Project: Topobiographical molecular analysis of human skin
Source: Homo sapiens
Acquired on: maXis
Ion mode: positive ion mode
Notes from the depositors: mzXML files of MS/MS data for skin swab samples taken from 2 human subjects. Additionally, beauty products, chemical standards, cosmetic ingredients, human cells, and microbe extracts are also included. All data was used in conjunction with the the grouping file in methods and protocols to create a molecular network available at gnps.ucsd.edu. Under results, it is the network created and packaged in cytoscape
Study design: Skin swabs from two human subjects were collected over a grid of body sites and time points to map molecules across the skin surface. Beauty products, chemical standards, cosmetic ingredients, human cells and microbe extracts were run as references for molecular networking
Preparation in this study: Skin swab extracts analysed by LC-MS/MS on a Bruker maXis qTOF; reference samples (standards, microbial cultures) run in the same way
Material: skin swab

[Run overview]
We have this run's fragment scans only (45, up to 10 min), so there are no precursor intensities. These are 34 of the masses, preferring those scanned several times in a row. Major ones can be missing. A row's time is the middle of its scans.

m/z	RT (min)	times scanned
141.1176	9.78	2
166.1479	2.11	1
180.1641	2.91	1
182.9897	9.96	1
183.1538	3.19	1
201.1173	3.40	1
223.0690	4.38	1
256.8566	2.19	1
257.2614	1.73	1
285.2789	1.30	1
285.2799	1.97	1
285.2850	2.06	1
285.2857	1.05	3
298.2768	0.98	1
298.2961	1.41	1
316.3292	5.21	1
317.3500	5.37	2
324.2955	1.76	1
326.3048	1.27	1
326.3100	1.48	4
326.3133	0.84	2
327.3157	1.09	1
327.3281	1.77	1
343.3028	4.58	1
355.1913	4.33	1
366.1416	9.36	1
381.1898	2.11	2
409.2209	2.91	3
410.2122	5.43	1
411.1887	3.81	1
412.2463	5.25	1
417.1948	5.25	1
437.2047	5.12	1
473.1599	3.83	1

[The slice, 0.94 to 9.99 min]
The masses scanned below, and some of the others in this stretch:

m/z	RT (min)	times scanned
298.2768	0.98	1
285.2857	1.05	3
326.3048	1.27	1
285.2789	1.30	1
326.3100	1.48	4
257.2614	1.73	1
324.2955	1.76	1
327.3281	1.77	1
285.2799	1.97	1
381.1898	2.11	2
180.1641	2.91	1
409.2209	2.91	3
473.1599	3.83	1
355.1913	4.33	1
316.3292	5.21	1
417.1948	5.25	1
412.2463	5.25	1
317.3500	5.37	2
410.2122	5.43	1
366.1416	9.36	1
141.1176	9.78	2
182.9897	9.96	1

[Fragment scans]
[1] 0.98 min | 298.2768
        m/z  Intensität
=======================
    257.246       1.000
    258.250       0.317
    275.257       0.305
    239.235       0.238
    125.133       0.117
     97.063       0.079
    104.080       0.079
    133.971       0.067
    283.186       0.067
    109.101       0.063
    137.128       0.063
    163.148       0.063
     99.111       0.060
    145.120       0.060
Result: Tentative composition C18H36NO2+. This scan alone may not settle the call. Estimated probability 0.71.
Peaks:
- 257.246: C16H33O2+
- 239.235: C16H31O+
- 163.148: C12H19+
- 145.120: C8H17O2+
- 125.133: C9H17+
- 109.101: C8H13+
- 97.063: C6H9O+

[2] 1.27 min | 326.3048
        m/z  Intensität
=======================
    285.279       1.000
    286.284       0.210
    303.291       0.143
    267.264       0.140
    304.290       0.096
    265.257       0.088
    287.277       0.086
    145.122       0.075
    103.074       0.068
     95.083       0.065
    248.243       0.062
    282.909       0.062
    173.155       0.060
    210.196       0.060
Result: Tentative composition C20H40NO2+. This scan alone may not settle the call. Estimated probability 0.72.
Peaks:
- 285.279: C18H37O2+
- 267.264: C18H35O+
- 145.122: C8H17O2+
- 103.074: C5H11O2+
- 95.083: C7H11+
Ranked candidates for C20H36O2 [M+NH4]+:
- Sclareol, C=CC(C)(O)CCC1C(C)(O)CCC2C(C)(C)CCCC21C, p=16%
- something else, p=84%

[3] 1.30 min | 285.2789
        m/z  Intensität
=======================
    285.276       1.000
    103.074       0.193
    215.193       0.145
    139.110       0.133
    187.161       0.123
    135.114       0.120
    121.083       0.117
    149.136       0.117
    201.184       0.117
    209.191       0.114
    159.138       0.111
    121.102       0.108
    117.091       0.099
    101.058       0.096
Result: Tentative composition C18H37O2+.

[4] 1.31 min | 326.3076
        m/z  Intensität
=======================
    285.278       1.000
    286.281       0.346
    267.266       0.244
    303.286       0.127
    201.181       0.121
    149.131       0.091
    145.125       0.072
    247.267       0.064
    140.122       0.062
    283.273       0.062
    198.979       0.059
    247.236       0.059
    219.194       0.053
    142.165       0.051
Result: Tentative composition C20H40NO2+. This scan alone may not settle the call. Estimated probability 0.58.
Peaks:
- 285.278: C18H37O2+
- 267.266: C18H35O+
- 149.131: C11H17+
Ranked candidates for C20H36O2 [M+NH4]+:
- Sclareol, C=CC(C)(O)CCC1C(C)(O)CCC2C(C)(C)CCCC21C, p=14%
- something else, p=86%

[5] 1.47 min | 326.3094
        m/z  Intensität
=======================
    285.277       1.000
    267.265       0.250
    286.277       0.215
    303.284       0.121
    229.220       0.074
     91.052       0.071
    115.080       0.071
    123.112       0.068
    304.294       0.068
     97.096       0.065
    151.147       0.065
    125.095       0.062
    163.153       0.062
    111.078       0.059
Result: Tentative composition C20H40NO2+. Estimated probability 0.69.
Peaks:
- 285.277: C18H37O2+
- 267.265: C18H35O+
- 151.147: C11H19+
- 125.095: C8H13O+
- 111.078: C7H11O+

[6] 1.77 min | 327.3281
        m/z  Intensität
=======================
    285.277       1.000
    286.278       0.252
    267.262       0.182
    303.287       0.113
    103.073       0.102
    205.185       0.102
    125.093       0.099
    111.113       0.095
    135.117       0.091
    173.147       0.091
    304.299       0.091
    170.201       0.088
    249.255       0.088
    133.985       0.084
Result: Tentative composition C21H43O2+. This scan alone may not settle the call. Estimated probability 0.55.
Peaks:
- 285.277: C18H37O2+
- 249.255: C18H33+
- 135.117: C10H15+
- 103.073: C5H11O2+

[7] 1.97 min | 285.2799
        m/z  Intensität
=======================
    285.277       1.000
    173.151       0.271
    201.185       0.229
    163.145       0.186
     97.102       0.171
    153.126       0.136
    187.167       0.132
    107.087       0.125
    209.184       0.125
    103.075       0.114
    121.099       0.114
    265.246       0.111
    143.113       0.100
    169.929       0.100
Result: Tentative composition C18H37O2+.

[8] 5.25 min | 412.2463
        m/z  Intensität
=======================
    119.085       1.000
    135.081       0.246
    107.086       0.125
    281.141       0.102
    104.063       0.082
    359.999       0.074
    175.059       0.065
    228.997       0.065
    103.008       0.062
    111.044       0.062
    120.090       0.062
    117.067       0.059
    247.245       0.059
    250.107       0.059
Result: Tentative composition C25H34NO4+. Another ion of the same compound would help confirm this. Estimated probability 0.66.
Peaks:
- 250.107: C13H16NO4+
- 135.081: C9H11O+
- 119.085: C9H11+
- 117.067: C9H9+
- 111.044: C6H7O2+
- 107.086: C8H11+

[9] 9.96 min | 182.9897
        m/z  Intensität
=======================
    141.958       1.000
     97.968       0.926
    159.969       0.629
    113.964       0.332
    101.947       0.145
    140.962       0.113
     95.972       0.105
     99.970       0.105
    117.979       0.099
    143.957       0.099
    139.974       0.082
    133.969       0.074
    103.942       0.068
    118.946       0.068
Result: Reads as inorganic or metal-containing ion. Estimated probability 0.80.

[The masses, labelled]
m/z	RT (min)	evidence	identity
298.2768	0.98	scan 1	tentatively C18H36NO2+
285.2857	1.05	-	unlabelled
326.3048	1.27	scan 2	tentatively C20H40NO2+
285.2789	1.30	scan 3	tentatively C18H37O2+
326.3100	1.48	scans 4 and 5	tentatively C20H40NO2+
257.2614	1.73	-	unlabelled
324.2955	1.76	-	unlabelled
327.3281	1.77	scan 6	tentatively C21H43O2+
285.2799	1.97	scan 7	tentatively C18H37O2+
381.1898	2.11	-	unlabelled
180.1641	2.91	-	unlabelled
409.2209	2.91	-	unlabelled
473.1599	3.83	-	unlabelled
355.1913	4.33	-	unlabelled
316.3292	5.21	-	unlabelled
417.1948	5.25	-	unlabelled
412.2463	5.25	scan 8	tentatively C25H34NO4+
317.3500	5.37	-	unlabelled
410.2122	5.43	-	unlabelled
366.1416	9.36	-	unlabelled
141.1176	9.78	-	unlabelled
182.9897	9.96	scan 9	probably an inorganic or metal-containing ion